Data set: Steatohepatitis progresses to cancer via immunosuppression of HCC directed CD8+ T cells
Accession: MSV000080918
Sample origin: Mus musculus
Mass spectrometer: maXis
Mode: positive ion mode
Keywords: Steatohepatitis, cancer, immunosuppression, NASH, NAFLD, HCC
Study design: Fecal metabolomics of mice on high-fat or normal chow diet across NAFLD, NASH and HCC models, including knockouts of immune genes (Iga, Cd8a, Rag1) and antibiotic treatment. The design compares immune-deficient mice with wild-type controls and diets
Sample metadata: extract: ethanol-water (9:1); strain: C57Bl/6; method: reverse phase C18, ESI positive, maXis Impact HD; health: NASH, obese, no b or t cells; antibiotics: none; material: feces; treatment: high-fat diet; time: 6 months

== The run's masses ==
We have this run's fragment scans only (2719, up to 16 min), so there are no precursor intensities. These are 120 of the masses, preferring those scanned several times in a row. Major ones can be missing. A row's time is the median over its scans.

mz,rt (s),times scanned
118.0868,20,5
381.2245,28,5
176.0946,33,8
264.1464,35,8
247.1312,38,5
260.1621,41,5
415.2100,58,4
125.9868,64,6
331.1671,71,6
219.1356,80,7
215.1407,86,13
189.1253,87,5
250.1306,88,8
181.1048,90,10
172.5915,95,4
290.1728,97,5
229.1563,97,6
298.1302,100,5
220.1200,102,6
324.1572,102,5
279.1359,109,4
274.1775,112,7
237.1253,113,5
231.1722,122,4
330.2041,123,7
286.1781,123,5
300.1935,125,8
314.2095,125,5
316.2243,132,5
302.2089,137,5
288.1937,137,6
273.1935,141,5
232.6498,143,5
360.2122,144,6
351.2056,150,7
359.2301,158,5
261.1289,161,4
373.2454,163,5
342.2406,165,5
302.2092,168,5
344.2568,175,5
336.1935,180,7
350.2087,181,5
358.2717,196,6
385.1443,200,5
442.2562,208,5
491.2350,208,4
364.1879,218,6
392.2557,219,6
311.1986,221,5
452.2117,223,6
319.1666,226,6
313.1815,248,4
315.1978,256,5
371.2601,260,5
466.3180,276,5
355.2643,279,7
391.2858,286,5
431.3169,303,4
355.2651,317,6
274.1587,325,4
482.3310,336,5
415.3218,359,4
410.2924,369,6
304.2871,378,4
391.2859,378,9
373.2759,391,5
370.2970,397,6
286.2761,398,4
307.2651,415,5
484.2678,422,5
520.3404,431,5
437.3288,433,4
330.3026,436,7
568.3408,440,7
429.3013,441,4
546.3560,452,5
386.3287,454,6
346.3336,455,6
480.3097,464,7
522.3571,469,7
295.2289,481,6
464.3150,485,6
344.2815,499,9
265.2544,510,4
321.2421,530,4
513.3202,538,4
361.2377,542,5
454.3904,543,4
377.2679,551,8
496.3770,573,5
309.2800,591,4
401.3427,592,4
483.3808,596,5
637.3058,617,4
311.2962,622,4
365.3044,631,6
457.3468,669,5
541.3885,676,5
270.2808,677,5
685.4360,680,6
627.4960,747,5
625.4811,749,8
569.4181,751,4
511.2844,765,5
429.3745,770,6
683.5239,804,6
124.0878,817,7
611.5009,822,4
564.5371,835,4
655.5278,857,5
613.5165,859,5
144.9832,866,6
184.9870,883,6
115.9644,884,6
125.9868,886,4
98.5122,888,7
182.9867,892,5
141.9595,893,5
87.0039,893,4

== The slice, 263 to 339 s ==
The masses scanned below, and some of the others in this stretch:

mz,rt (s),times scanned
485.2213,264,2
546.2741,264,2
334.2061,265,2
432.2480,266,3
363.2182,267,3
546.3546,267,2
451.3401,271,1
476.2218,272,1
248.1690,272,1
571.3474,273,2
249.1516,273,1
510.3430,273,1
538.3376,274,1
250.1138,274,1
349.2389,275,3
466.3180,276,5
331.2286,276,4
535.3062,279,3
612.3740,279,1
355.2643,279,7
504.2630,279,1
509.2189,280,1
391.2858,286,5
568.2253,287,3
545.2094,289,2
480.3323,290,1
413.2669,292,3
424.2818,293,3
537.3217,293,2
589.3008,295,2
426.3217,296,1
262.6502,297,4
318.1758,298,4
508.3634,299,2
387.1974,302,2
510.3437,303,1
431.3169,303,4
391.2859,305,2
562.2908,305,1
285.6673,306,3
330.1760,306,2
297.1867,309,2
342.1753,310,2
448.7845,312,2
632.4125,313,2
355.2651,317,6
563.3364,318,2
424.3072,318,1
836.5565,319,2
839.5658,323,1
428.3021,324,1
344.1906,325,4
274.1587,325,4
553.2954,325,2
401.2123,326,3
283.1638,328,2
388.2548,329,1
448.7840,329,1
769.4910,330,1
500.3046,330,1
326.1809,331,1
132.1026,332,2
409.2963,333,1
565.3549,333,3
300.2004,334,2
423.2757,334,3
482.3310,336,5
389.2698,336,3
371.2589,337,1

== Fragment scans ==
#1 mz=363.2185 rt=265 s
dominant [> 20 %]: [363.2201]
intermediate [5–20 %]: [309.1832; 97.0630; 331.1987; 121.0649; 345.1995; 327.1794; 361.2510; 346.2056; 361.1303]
Best ion formula, uncertain: C21H31O5+.

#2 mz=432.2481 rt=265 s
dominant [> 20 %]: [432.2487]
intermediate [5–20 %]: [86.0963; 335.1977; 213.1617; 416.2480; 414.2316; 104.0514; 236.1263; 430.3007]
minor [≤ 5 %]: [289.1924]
Best ion formula, uncertain: C21H35N3NaO5+. This scan alone may not settle the call. Confidence 0.76.
Assigned peaks:
  m/z 86.0963 C5H12N+
  m/z 104.0514 C7H6N+
  m/z 432.2487 C21H35N3NaO5+ precursor

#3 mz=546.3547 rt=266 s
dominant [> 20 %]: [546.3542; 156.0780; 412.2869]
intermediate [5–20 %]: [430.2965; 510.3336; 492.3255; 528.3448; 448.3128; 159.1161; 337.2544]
Tentatively His-CA, CC(CCC(=O)NC(Cc1cnc[nH]1)C(=O)O)C1CCC2C3C(O)CC4CC(O)CCC4(C)C3CC(O)C12C or a related isomer (C30H47N3O6, [M+H]+). Confidence 0.58.
Assigned peaks:
  m/z 156.0780 C6H10N3O2+
  m/z 159.1161 C12H15+
  m/z 337.2544 C24H33O+
  m/z 448.3128 C26H42NO5+ (C4H6N2O lost)
  m/z 492.3255 C30H42N3O3+ (3 H2O lost)
  m/z 510.3336 C30H44N3O4+ (2 H2O lost)
  m/z 528.3448 C30H46N3O5+ (H2O lost)
Structure candidates for C30H47N3O6 [M+H]+, most likely first:
  His-CA, CC(CCC(=O)NC(Cc1cnc[nH]1)C(=O)O)C1CCC2C3C(O)CC4CC(O)CCC4(C)C3CC(O)C12C 20%
  CC(CCC(=O)c1ncc(CC(N)C(=O)O)[nH]1)C1CCC2C3C(O)CC4CC(O)CCC4(C)C3CC(O)C12C 13%
  none of these 67%

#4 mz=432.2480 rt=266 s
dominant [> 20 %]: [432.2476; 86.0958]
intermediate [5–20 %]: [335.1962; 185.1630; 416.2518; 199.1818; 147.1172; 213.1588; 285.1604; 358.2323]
Best ion formula, uncertain: C21H35N3NaO5+. This scan alone may not settle the call. Confidence 0.76.
Assigned peaks:
  m/z 86.0958 C5H12N+
  m/z 147.1172 C11H15+
  m/z 199.1818 C11H23N2O+
  m/z 432.2476 C21H35N3NaO5+ precursor

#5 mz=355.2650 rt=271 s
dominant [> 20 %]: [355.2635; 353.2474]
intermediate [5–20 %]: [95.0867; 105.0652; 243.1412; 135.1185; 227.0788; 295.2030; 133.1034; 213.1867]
Ion formula C24H35O2+; adduct and structure open. This scan alone may not settle the call.

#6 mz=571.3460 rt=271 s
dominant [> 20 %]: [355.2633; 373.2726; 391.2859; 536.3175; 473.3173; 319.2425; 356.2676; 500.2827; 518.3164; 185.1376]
Ion formula C30H51O10+; adduct and structure open. This scan alone may not settle the call.

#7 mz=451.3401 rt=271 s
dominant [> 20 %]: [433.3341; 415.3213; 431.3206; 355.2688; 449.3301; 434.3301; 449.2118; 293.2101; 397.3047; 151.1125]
Mass differences fit 2 H2O to 415.3213, 3 H2O to 397.3047.

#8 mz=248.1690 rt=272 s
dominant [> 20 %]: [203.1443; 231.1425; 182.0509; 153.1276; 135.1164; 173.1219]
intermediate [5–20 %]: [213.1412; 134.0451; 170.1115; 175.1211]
Best ion formula, uncertain: C12H26NO2S+. This scan alone may not settle the call.

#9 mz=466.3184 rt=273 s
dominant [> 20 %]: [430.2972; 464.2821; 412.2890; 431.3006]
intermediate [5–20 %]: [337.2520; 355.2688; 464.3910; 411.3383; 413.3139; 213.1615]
Ion formula C26H44NO6+; adduct and structure open. Confidence 0.98.
Assigned peaks:
  m/z 337.2520 C24H33O+
  m/z 355.2688 C24H35O2+
  m/z 412.2890 C26H38NO3+ (3 H2O lost)
  m/z 430.2972 C26H40NO4+ (2 H2O lost)

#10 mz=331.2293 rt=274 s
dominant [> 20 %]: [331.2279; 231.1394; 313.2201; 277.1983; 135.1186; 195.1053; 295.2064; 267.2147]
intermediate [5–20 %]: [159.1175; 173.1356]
Best ion formula, uncertain: C21H31O3+. Confidence 0.84.
Assigned peaks:
  m/z 135.1186 C10H15+
  m/z 159.1175 C12H15+
  m/z 231.1394 C15H19O2+
  m/z 267.2147 C20H27+ (CH2O2 + H2O lost)
  m/z 277.1983 C21H25+ (3 H2O lost)
  m/z 295.2064 C21H27O+ (2 H2O lost)
  m/z 313.2201 C21H29O2+ (H2O lost)
  m/z 331.2279 C21H31O3+ precursor

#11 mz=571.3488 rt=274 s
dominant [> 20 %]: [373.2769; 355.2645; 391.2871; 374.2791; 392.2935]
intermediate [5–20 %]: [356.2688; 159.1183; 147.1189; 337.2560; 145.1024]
Ion C30H51O10+, likely [M+H]+ of C30H50O10; structure open. Confidence 0.95.
Assigned peaks:
  m/z 145.1024 C11H13+
  m/z 147.1189 C11H15+
  m/z 159.1183 C12H15+
  m/z 373.2769 C24H37O3+
  m/z 391.2871 C24H39O4+
Structure candidates for C30H50O10 [M+H]+, most likely first:
  CC(CCC(=O)O)C1CCC2C3C(O)C(OC4OC(CO)C(O)C(O)C4O)C4CC(O)CCC4(C)C3CCC12C (in silico) 9%
  CC(CCC(=O)O)C1CCC2C3C(O)C(O)C4CC(OC5OC(CO)C(O)C(O)C5O)CCC4(C)C3CCC12C 6%
  none of these 85%

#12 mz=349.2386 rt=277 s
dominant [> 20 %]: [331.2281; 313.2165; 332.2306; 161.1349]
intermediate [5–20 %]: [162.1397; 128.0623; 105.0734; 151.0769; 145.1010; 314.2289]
Ion C21H33O4+, likely [M+H]+ of C21H32O4; structure open. Confidence 0.85.
Assigned peaks:
  m/z 145.1010 C11H13+
  m/z 151.0769 C9H11O2+
  m/z 161.1349 C12H17+
  m/z 313.2165 C21H29O2+ (2 H2O lost)
  m/z 331.2281 C21H31O3+ (H2O lost)
Structure candidates for C21H32O4 [M+H]+, most likely first:
  15(R)-15-methyl Prostaglandin A2, CCCCCC(C)(O)C=CC1C=CC(=O)C1CC=CCCCC(=O)O 20%
  Alfadolone, CC12CC(=O)C3C(CCC4CC(O)CCC43C)C1CCC2C(=O)CO 5%
  none of these 75%

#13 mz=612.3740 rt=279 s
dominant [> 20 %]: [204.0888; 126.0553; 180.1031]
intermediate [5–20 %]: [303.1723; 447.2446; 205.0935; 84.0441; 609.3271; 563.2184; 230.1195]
Formula candidates: C32H54NO10+ 0.11.

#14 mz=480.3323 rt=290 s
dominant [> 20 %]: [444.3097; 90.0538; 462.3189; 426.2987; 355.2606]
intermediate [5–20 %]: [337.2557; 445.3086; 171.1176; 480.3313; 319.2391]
Ion C27H46NO6+, likely [M+H]+ of C27H45NO6; structure open. Confidence 0.91. Likely class: Steroids and steroid derivatives.
Assigned peaks:
  m/z 90.0538 C3H8NO2+
  m/z 171.1176 C13H15+
  m/z 337.2557 C24H33O+
  m/z 355.2606 C24H35O2+
  m/z 444.3097 C27H42NO4+ (2 H2O lost)
  m/z 462.3189 C27H44NO5+ (H2O lost)
  m/z 480.3313 C27H46NO6+ precursor

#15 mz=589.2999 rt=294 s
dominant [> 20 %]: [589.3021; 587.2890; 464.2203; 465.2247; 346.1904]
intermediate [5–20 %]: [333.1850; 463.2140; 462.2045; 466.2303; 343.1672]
Ion C33H41N4O6+, likely [M+H]+ of C33H40N4O6; structure open. Confidence 0.94.
Assigned peaks:
  m/z 463.2140 C28H31O6+
  m/z 589.3021 C33H41N4O6+ precursor
Structure candidates for C33H40N4O6 [M+H]+, most likely first:
  CC=C1C(=Cc2[nH]c(C=C3N=C(CC4NC(=O)C(CC)=C4C)C(C)=C3CCC(=O)O)c(CCC(=O)O)c2C)NC(=O)C1C (in silico) 11%
  none of these 89%

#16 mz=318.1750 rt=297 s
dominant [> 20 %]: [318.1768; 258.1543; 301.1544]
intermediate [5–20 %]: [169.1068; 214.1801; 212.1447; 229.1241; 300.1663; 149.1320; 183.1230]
Mass differences fit H2O to 300.1663, C2H4O2 to 258.1543.

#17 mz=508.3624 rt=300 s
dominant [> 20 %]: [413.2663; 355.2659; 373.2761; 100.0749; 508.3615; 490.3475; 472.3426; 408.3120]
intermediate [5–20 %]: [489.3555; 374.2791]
Best ion formula, uncertain: C29H50NO6+. Confidence 0.81.
Assigned peaks:
  m/z 100.0749 C5H10NO+
  m/z 373.2761 C24H37O3+
  m/z 408.3120 C24H42NO4+
  m/z 413.2663 C26H37O4+
  m/z 472.3426 C29H46NO4+ (2 H2O lost)
  m/z 508.3615 C29H50NO6+ precursor

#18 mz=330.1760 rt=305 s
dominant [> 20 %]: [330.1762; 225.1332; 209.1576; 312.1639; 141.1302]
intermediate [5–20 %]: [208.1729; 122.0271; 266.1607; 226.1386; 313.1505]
Ion C16H28NO4S+, likely [M+H]+ of C16H27NO4S; structure open. Confidence 0.90.
Assigned peaks:
  m/z 122.0271 C3H8NO2S+
  m/z 208.1729 C13H22NO+
  m/z 225.1332 C13H21OS+
  m/z 266.1607 C15H24NOS+ (CH2O2 + H2O lost)
  m/z 312.1639 C16H26NO3S+ (H2O lost)
  m/z 313.1505 C16H25O4S+ (NH3 lost)
  m/z 330.1762 C16H28NO4S+ precursor

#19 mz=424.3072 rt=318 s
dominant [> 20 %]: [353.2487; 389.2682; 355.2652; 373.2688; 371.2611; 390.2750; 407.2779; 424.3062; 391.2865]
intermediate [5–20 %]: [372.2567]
Ion formula C24H42NO5+; adduct and structure open. Confidence 0.97.
Assigned peaks:
  m/z 353.2487 C24H33O2+
  m/z 371.2611 C24H35O3+ (2 H2O + NH3 lost)
  m/z 372.2567 C23H34NO3+
  m/z 389.2682 C24H37O4+ (H2O + NH3 lost)
  m/z 407.2779 C24H39O5+ (NH3 lost)
  m/z 424.3062 C24H42NO5+ precursor
Structure candidates for C24H38O5 [M+NH4]+, most likely first:
  7-Ketodeoxycholic acid, CC(CCC(=O)O)C1CCC2C3C(=O)CC4CC(O)CCC4(C)C3CC(O)C12C 10%
  3beta,7alpha,12alpha-Trihydroxychol-5-en-24-oic Acid, CC(CCC(=O)O)C1CCC2C3C(O)C=C4CC(O)CCC4(C)C3CC(O)C12C 5%
  3-Dehydrocholic acid, CC(CCC(=O)O)C1CCC2C3C(O)CC4CC(=O)CCC4(C)C3CC(O)C12C 4%
  none of these 81%

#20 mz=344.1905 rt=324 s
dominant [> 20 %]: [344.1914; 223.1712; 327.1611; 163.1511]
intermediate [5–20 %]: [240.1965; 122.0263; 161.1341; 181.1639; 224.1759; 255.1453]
Best ion formula, uncertain: C20H26NO4+. This scan alone may not settle the call. Confidence 0.76.
Assigned peaks:
  m/z 161.1341 C12H17+
  m/z 223.1712 C14H23O2+
  m/z 327.1611 C20H23O4+ (NH3 lost)

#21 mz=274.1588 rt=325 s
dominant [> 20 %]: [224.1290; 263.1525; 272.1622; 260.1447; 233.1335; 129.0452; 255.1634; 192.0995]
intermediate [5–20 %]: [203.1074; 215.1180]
Unknown.

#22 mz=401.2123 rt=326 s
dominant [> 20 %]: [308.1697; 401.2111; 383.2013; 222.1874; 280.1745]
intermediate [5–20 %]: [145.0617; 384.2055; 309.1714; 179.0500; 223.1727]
Ion C19H33N2O5S+, likely [M+H]+ of C19H32N2O5S; structure open. Confidence 0.81.
Assigned peaks:
  m/z 145.0617 C5H9N2O3+
  m/z 222.1874 C14H24NO+
  m/z 223.1727 C14H23O2+
  m/z 280.1745 C16H26NOS+
  m/z 308.1697 C17H26NO2S+ (C2H7NO3 lost)
  m/z 383.2013 C19H31N2O4S+ (H2O lost)
  m/z 401.2111 C19H33N2O5S+ precursor

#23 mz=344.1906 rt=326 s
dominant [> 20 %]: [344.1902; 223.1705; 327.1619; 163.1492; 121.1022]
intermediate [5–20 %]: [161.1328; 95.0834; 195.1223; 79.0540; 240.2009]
Best ion formula, uncertain: C20H26NO4+. This scan alone may not settle the call. Confidence 0.85.
Assigned peaks:
  m/z 79.0540 C6H7+
  m/z 121.1022 C9H13+
  m/z 161.1328 C12H17+
  m/z 163.1492 C12H19+
  m/z 223.1705 C14H23O2+
  m/z 327.1619 C20H23O4+ (NH3 lost)
  m/z 344.1902 C20H26NO4+ precursor

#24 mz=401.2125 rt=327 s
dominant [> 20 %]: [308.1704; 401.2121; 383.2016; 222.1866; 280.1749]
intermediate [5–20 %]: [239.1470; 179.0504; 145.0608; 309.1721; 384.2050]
Ion C19H33N2O5S+, likely [M+H]+ of C19H32N2O5S; structure open. Confidence 0.81.
Assigned peaks:
  m/z 145.0608 C5H9N2O3+
  m/z 222.1866 C14H24NO+
  m/z 280.1749 C16H26NOS+
  m/z 308.1704 C17H26NO2S+ (C2H7NO3 lost)
  m/z 383.2016 C19H31N2O4S+ (H2O lost)
  m/z 401.2121 C19H33N2O5S+ precursor

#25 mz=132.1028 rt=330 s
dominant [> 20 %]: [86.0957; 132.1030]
Ion C6H14NO2+, likely [M+H]+ of C6H13NO2; structure open. Confidence 0.84.
Assigned peaks:
  m/z 86.0957 C5H12N+ (CH2O2 lost)
  m/z 132.1030 C6H14NO2+ precursor

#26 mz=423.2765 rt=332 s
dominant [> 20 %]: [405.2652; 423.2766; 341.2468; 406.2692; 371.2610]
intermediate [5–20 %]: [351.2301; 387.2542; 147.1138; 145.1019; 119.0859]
Best ion formula, uncertain: C24H39O6+. Confidence 0.88.
Assigned peaks:
  m/z 119.0859 C9H11+
  m/z 145.1019 C11H13+
  m/z 341.2468 C23H33O2+
  m/z 351.2301 C24H31O2+
  m/z 387.2542 C24H35O4+ (2 H2O lost)
  m/z 405.2652 C24H37O5+ (H2O lost)
  m/z 423.2766 C24H39O6+ precursor

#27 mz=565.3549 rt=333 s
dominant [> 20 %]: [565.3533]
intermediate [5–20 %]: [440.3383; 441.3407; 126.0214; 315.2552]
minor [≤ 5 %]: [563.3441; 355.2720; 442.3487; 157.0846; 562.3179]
Ion C27H53N2O8S+, likely [M+H]+ of C27H52N2O8S; structure open. This scan alone may not settle the call. Confidence 0.82.
Assigned peaks:
  m/z 126.0214 C2H8NO3S+
  m/z 315.2552 C18H35O4+
  m/z 440.3383 C25H46NO5+
  m/z 565.3533 C27H53N2O8S+ precursor
Structure candidates for C27H52N2O8S [M+H]+, most likely first:
  C[N+](C)(C)CC(CC(=O)[O-])OC(=O)CCCCCCCCCCCCCCCCC(=O)NCCS(=O)(=O)O (in silico) 18%
  none of these 82%

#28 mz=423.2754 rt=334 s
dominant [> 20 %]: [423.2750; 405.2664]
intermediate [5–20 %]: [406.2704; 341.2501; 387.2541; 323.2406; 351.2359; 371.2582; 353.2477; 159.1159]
Ion formula C24H39O6+; adduct and structure open. Confidence 0.98.
Assigned peaks:
  m/z 159.1159 C12H15+
  m/z 341.2501 C23H33O2+
  m/z 351.2359 C24H31O2+
  m/z 387.2541 C24H35O4+ (2 H2O lost)
  m/z 405.2664 C24H37O5+ (H2O lost)
  m/z 423.2750 C24H39O6+ precursor

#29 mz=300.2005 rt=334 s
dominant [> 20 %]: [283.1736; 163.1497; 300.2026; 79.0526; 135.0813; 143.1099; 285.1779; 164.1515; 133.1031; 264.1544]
Best ion formula, uncertain: C16H30NO2S+. This scan alone may not settle the call.

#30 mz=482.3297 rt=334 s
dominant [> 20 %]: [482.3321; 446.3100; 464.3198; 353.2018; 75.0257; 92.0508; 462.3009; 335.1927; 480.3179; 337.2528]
Ion C27H48NO4S+, likely [M+H]+ of C27H47NO4S; structure open. Confidence 0.94.
Assigned peaks:
  m/z 75.0257 C3H7S+
  m/z 92.0508 C6H6N+
  m/z 337.2528 C24H33O+
  m/z 446.3100 C27H44NO2S+ (2 H2O lost)
  m/z 464.3198 C27H46NO3S+ (H2O lost)
  m/z 482.3321 C27H48NO4S+ precursor
Structure candidates for C27H47NO4S [M+H]+, most likely first:
  CSCCNC(=O)CCC(C)C1CCC2C3C(O)C(O)C4CC(O)CCC4(C)C3CCC12C 26%
  CSCCNC(=O)CCC(C)C1CCC2C3C(O)CC4CC(O)CCC4(C)C3CC(O)C12C 11%
  CSCCNC1CCC2(C)C(C1)CC(O)C1C2CC(O)C2(C)C(C(C)CCC(=O)O)CCC12 7%
  none of these 56%

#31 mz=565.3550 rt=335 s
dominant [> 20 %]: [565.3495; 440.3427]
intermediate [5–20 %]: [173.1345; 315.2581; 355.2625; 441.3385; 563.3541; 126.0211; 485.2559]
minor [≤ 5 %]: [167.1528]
Ion C27H53N2O8S+, likely [M+H]+ of C27H52N2O8S; structure open. This scan alone may not settle the call. Confidence 0.78.
Assigned peaks:
  m/z 173.1345 C13H17+
  m/z 315.2581 C18H35O4+
  m/z 440.3427 C25H46NO5+
  m/z 565.3495 C27H53N2O8S+ precursor
Structure candidates for C27H52N2O8S [M+H]+, most likely first:
  C[N+](C)(C)CC(CC(=O)[O-])OC(=O)CCCCCCCCCCCCCCCCC(=O)NCCS(=O)(=O)O (in silico) 16%
  none of these 84%

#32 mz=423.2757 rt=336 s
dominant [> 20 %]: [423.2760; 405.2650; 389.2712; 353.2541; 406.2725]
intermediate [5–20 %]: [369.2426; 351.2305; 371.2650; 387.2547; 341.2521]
Best ion formula, uncertain: C24H39O6+. Confidence 0.82.
Assigned peaks:
  m/z 341.2521 C23H33O2+
  m/z 351.2305 C24H31O2+
  m/z 369.2426 C24H33O3+ (3 H2O lost)
  m/z 387.2547 C24H35O4+ (2 H2O lost)
  m/z 405.2650 C24H37O5+ (H2O lost)
  m/z 423.2760 C24H39O6+ precursor

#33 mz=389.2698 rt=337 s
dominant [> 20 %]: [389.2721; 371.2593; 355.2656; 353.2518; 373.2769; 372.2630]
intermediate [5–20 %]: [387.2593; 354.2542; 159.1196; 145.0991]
Ion formula C24H37O4+; adduct and structure open. Possibly formed in the source.

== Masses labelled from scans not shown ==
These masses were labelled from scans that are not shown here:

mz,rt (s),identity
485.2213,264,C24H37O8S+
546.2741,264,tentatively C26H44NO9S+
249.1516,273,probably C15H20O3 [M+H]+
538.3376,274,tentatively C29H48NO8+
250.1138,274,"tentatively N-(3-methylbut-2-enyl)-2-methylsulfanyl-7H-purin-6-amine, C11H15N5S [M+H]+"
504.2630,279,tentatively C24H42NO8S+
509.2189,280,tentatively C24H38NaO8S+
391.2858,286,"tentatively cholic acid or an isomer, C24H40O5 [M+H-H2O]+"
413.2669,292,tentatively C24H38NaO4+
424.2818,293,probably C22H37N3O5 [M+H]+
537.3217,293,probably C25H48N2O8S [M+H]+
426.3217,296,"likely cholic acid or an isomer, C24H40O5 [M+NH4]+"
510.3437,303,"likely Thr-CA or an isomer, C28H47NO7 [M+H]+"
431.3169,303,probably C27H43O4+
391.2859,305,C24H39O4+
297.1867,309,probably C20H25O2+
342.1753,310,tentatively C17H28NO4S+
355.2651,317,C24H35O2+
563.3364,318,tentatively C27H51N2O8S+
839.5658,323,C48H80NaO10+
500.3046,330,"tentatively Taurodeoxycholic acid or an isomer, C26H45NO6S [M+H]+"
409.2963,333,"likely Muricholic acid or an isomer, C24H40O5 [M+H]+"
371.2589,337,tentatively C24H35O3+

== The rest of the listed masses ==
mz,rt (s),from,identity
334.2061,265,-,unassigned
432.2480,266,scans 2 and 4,tentatively C21H35N3NaO5+
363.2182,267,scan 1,tentatively C21H31O5+
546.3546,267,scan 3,"tentatively His-CA or an isomer, C30H47N3O6 [M+H]+"
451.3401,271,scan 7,unassigned
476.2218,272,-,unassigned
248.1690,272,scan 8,tentatively C12H26NO2S+
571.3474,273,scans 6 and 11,probably C30H50O10 [M+H]+
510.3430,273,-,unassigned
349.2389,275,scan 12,probably C21H32O4 [M+H]+
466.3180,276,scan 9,C26H44NO6+
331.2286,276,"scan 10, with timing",probably [M+H-H2O]+ of the molecule that gives 349.2389 (C21H32O4)
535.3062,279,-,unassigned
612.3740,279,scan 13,unassigned
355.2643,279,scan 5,probably C24H35O2+
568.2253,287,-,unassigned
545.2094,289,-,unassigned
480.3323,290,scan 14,probably C27H45NO6 [M+H]+
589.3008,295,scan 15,probably C33H40N4O6 [M+H]+
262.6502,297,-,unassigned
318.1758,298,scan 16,unassigned
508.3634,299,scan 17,tentatively C29H50NO6+
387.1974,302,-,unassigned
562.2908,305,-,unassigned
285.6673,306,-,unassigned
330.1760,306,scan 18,probably C16H27NO4S [M+H]+
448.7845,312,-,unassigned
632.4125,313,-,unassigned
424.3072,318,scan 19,C24H42NO5+
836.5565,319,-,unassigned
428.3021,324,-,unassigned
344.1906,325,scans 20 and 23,tentatively C20H26NO4+
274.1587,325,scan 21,unassigned
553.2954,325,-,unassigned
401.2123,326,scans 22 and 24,probably C19H32N2O5S [M+H]+
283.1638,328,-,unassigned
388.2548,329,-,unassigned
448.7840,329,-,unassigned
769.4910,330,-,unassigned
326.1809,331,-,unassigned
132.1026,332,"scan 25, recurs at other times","probably C6H13NO2 [M+H]+ (perhaps background, or a peak's tail)"
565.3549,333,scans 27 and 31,probably C27H52N2O8S [M+H]+
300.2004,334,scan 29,tentatively C16H30NO2S+
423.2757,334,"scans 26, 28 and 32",tentatively C24H39O6+
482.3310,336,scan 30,probably C27H47NO4S [M+H]+
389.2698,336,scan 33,probably C24H37O4+

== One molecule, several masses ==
- At 275 s, 2 masses probably come from one molecule, C21H32O4: 349.2389 [M+H]+ and 331.2286 [M+H-H2O]+.